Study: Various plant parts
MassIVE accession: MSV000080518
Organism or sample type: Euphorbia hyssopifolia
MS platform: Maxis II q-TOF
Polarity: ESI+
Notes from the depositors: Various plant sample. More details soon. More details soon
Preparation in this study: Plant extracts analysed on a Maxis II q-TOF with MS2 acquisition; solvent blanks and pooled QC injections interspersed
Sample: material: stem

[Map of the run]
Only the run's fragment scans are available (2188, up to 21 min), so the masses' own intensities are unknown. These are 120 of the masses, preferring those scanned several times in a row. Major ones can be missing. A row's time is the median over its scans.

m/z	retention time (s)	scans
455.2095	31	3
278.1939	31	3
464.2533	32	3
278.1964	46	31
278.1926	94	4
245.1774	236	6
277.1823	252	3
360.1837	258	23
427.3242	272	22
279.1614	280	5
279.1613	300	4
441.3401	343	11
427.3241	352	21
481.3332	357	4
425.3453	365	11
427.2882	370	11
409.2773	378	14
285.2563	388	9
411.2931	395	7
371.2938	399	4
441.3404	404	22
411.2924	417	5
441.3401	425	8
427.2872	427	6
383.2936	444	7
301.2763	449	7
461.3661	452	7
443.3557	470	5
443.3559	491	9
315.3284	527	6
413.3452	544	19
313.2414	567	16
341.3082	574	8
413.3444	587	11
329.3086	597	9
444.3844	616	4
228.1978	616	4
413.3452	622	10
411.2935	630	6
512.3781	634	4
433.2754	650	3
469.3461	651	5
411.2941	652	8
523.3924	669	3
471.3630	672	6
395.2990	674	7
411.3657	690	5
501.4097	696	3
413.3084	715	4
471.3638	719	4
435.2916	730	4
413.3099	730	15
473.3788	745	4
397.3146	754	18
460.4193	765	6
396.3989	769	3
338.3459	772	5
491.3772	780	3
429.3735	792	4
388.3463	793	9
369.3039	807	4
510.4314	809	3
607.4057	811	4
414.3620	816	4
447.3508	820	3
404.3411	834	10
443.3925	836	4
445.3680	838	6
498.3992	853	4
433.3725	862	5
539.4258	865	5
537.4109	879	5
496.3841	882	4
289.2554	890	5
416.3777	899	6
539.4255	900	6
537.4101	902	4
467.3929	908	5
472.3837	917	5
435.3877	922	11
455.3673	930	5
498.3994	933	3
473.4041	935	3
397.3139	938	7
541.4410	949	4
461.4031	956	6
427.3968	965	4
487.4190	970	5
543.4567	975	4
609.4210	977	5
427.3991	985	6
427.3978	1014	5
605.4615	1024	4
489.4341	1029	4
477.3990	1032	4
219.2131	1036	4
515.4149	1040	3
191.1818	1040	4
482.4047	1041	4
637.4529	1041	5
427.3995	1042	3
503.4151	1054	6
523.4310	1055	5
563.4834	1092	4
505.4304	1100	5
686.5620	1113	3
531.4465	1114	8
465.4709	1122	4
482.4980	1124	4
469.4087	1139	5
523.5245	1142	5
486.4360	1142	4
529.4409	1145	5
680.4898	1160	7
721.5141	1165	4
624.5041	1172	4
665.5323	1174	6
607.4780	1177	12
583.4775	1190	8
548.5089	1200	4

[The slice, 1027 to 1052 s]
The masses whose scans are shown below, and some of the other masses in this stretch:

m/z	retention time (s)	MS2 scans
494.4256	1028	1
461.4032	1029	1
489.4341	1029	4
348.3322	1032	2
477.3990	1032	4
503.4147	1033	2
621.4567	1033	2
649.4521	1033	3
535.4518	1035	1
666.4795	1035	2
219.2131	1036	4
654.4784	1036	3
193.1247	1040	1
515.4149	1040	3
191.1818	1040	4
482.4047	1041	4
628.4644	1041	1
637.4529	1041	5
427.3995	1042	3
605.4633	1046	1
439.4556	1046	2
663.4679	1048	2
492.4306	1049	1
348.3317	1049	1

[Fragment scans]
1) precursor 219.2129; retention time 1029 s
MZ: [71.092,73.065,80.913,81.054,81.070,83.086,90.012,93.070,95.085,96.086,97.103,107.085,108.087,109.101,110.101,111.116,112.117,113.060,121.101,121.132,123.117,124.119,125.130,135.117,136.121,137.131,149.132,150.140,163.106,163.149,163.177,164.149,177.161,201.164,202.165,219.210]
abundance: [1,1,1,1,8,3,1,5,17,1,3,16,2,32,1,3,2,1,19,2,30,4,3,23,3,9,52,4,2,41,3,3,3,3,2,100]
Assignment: The ion is C16H27+. Estimated probability 1.00.
Peaks:
- 81.070 = C6H9+
- 83.086 = C6H11+
- 93.070 = C7H9+
- 95.085 = C7H11+
- 97.103 = C7H13+
- 107.085 = C8H11+
- 109.101 = C8H13+
- 111.116 = C8H15+
- 135.117 = C10H15+
- 137.131 = C10H17+
- 163.149 = C12H19+
- 219.210 = precursor

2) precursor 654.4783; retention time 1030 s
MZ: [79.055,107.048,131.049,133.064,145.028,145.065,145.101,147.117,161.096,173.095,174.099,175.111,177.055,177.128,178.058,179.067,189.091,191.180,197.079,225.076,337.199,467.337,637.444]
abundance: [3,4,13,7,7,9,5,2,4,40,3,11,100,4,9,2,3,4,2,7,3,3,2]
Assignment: C40H64NO6+; most likely C40H60O6 as [M+NH4]+. No structure assigned. Estimated probability 0.79.
Peaks:
- 131.049 = C9H7O+
- 133.064 = C9H9O+
- 145.028 = C9H5O2+
- 145.065 = C10H9O+
- 145.101 = C11H13+
- 173.095 = C12H13O+
- 175.111 = C12H15O+
- 177.055 = C10H9O3+
- 177.128 = C12H17O+
- 191.180 = C14H23+
- 225.076 = C11H13O5+

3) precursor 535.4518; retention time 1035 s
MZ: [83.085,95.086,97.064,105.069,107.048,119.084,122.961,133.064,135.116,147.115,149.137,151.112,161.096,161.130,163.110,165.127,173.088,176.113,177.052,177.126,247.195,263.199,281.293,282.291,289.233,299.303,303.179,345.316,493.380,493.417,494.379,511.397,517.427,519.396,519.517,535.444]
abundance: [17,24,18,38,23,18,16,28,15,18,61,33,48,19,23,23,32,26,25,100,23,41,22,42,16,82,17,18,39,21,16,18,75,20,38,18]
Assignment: Low-mass fragments fit 95.086 C7H11+, 83.085 C6H11+.

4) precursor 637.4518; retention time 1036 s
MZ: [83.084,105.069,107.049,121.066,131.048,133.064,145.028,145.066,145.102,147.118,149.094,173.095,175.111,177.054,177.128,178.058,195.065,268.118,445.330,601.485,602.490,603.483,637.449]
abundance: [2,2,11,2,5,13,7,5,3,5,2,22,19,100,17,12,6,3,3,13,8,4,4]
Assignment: Tentative composition C40H61O6+. Estimated probability 0.71.
Peaks:
- 107.049 = C7H7O+
- 131.048 = C9H7O+
- 133.064 = C9H9O+
- 145.028 = C9H5O2+
- 145.066 = C10H9O+
- 173.095 = C12H13O+
- 175.111 = C12H15O+
- 177.054 = C10H9O3+
- 177.128 = C12H17O+
- 195.065 = C10H11O4+
- 637.449 = precursor

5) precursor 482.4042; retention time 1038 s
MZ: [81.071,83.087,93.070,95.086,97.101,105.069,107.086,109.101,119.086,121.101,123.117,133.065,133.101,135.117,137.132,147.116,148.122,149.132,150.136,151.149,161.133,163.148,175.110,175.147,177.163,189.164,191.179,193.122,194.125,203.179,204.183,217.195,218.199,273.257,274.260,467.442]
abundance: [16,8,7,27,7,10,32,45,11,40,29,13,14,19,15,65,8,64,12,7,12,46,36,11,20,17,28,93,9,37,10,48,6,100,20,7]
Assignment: C32H52NO2+; most likely C32H48O2 as [M+NH4]+. No structure assigned. Estimated probability 0.82.
Peaks:
- 81.071 = C6H9+
- 83.087 = C6H11+
- 93.070 = C7H9+
- 95.086 = C7H11+
- 97.101 = C7H13+
- 105.069 = C8H9+
- 107.086 = C8H11+
- 109.101 = C8H13+
- 119.086 = C9H11+
- 133.065 = C9H9O+
- 133.101 = C10H13+
- 135.117 = C10H15+
- 137.132 = C10H17+
- 151.149 = C11H19+
- 161.133 = C12H17+
- 163.148 = C12H19+
- 175.110 = C12H15O+
- 175.147 = C13H19+
- 177.163 = C13H21+
- 189.164 = C14H21+
- 191.179 = C14H23+
- 193.122 = C12H17O2+
- 203.179 = C15H23+
- 217.195 = C16H25+
- 273.257 = C20H33+

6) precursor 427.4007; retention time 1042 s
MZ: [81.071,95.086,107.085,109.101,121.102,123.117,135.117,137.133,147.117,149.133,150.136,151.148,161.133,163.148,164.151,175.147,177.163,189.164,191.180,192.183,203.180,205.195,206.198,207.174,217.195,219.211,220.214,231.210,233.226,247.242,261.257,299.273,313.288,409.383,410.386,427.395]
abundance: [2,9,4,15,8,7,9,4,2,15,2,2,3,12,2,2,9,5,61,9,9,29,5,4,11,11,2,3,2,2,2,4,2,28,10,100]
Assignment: Low-mass fragments fit 95.086 C7H11+.

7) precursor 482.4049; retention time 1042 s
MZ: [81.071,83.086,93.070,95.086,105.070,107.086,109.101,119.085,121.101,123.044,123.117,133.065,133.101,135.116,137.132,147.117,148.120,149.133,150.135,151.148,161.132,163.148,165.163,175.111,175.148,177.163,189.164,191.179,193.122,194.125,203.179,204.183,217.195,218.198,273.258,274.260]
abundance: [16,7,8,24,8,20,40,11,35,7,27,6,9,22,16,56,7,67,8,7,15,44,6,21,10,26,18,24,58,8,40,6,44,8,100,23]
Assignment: C32H52NO2+; most likely C32H48O2 as [M+NH4]+. No structure assigned. Estimated probability 0.82.
Peaks:
- 81.071 = C6H9+
- 83.086 = C6H11+
- 93.070 = C7H9+
- 95.086 = C7H11+
- 105.070 = C8H9+
- 107.086 = C8H11+
- 109.101 = C8H13+
- 119.085 = C9H11+
- 123.044 = C7H7O2+
- 133.065 = C9H9O+
- 133.101 = C10H13+
- 135.116 = C10H15+
- 137.132 = C10H17+
- 151.148 = C11H19+
- 161.132 = C12H17+
- 163.148 = C12H19+
- 165.163 = C12H21+
- 175.111 = C12H15O+
- 175.148 = C13H19+
- 177.163 = C13H21+
- 189.164 = C14H21+
- 191.179 = C14H23+
- 193.122 = C12H17O2+
- 203.179 = C15H23+
- 217.195 = C16H25+
- 273.258 = C20H33+

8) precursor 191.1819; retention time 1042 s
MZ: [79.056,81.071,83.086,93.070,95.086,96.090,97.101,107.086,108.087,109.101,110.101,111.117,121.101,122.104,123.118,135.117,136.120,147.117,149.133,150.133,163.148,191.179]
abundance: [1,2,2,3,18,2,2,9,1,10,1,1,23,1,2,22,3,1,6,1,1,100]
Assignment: The ion is C14H23+. Estimated probability 1.00.
Peaks:
- 81.071 = C6H9+
- 83.086 = C6H11+
- 93.070 = C7H9+
- 95.086 = C7H11+
- 97.101 = C7H13+
- 107.086 = C8H11+
- 109.101 = C8H13+
- 111.117 = C8H15+
- 135.117 = C10H15+
- 163.148 = C12H19+
- 191.179 = precursor

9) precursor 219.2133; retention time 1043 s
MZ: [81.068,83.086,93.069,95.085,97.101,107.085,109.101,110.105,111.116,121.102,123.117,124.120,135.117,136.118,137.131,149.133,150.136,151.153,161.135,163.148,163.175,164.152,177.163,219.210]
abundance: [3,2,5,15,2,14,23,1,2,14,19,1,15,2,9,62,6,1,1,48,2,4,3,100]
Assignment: The ion is C16H27+. Estimated probability 1.00.
Peaks:
- 81.068 = C6H9+
- 93.069 = C7H9+
- 95.085 = C7H11+
- 107.085 = C8H11+
- 109.101 = C8H13+
- 111.116 = C8H15+
- 135.117 = C10H15+
- 137.131 = C10H17+
- 163.148 = C12H19+
- 177.163 = C13H21+
- 219.210 = precursor

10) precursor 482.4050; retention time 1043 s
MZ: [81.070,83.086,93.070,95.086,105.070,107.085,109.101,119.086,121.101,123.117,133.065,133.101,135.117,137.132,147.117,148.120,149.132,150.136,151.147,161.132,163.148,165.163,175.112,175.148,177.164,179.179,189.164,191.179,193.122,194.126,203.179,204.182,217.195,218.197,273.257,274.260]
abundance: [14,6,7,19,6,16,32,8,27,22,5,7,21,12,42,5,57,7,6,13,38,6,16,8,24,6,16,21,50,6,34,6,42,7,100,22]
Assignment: C32H52NO2+; most likely C32H48O2 as [M+NH4]+. No structure assigned. Estimated probability 0.82.
Peaks:
- 81.070 = C6H9+
- 83.086 = C6H11+
- 93.070 = C7H9+
- 95.086 = C7H11+
- 105.070 = C8H9+
- 107.085 = C8H11+
- 109.101 = C8H13+
- 119.086 = C9H11+
- 133.065 = C9H9O+
- 133.101 = C10H13+
- 135.117 = C10H15+
- 137.132 = C10H17+
- 151.147 = C11H19+
- 161.132 = C12H17+
- 163.148 = C12H19+
- 165.163 = C12H21+
- 175.112 = C12H15O+
- 175.148 = C13H19+
- 177.164 = C13H21+
- 179.179 = C13H23+
- 189.164 = C14H21+
- 191.179 = C14H23+
- 193.122 = C12H17O2+
- 203.179 = C15H23+
- 217.195 = C16H25+
- 273.257 = C20H33+

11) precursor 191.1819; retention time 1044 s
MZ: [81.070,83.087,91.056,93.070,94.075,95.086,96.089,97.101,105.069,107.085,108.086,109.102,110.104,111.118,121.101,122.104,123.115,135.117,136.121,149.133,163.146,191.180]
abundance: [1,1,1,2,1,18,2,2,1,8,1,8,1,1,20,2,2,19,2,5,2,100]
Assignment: The ion is C14H23+. Estimated probability 1.00.
Peaks:
- 81.070 = C6H9+
- 83.087 = C6H11+
- 91.056 = C7H7+
- 93.070 = C7H9+
- 95.086 = C7H11+
- 97.101 = C7H13+
- 107.085 = C8H11+
- 109.102 = C8H13+
- 111.118 = C8H15+
- 135.117 = C10H15+
- 163.146 = C12H19+
- 191.180 = precursor

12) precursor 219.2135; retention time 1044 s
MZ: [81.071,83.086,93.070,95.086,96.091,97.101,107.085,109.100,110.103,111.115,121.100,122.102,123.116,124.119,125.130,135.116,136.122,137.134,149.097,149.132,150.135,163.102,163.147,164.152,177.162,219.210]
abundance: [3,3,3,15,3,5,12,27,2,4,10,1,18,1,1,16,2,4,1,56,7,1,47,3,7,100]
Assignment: The ion is C16H27+. A better scan would help confirm this. Estimated probability 0.98.
Peaks:
- 81.071 = C6H9+
- 83.086 = C6H11+
- 93.070 = C7H9+
- 95.086 = C7H11+
- 97.101 = C7H13+
- 107.085 = C8H11+
- 109.100 = C8H13+
- 135.116 = C10H15+
- 137.134 = C10H17+
- 163.147 = C12H19+
- 177.162 = C13H21+
- 219.210 = precursor

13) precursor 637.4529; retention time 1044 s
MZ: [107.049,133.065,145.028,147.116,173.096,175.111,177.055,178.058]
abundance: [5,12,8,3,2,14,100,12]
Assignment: Tentative composition C40H61O6+. Estimated probability 0.71.
Peaks:
- 107.049 = C7H7O+
- 133.065 = C9H9O+
- 145.028 = C9H5O2+
- 175.111 = C12H15O+
- 177.055 = C10H9O3+

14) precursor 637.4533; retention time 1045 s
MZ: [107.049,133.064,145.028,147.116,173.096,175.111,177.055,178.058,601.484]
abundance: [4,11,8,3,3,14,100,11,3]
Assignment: Tentative composition C40H61O6+. Estimated probability 0.71.
Peaks:
- 107.049 = C7H7O+
- 133.064 = C9H9O+
- 145.028 = C9H5O2+
- 175.111 = C12H15O+
- 177.055 = C10H9O3+

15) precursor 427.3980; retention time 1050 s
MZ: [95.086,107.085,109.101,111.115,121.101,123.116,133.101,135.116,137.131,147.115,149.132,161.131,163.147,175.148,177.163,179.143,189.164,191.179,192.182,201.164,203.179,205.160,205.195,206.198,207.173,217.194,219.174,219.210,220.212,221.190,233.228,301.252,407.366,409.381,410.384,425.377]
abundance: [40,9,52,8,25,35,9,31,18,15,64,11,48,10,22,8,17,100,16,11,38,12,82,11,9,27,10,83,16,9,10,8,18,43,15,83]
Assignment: C30H51O+; most likely C30H50O as [M+H]+. No structure assigned. Estimated probability 0.86.
Peaks:
- 95.086 = C7H11+
- 107.085 = C8H11+
- 109.101 = C8H13+
- 111.115 = C8H15+
- 133.101 = C10H13+
- 135.116 = C10H15+
- 137.131 = C10H17+
- 161.131 = C12H17+
- 163.147 = C12H19+
- 175.148 = C13H19+
- 177.163 = C13H21+
- 179.143 = C12H19O+
- 189.164 = C14H21+
- 191.179 = C14H23+
- 201.164 = C15H21+
- 203.179 = C15H23+
- 205.160 = C14H21O+
- 205.195 = C15H25+
- 207.173 = C14H23O+
- 217.194 = C16H25+
- 219.174 = C15H23O+
- 219.210 = C16H27+
- 221.190 = C15H25O+
- 233.228 = C17H29+
- 301.252 = C21H33O+
- 409.381 = C30H49+

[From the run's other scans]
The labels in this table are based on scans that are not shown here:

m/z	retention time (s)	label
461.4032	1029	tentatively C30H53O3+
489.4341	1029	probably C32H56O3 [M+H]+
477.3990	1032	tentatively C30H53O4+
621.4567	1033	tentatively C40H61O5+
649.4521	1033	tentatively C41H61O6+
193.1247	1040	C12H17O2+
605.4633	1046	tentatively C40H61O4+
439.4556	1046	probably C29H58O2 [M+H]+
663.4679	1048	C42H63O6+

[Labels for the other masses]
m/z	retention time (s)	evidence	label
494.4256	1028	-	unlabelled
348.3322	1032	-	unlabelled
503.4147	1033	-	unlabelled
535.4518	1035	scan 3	unlabelled
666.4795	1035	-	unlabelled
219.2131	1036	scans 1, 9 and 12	C16H27+
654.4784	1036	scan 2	probably C40H60O6 [M+NH4]+
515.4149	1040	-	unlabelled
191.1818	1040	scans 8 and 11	C14H23+
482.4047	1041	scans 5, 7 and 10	probably C32H48O2 [M+NH4]+
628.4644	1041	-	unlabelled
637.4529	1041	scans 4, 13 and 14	tentatively C40H61O6+
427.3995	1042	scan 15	probably C30H50O [M+H]+
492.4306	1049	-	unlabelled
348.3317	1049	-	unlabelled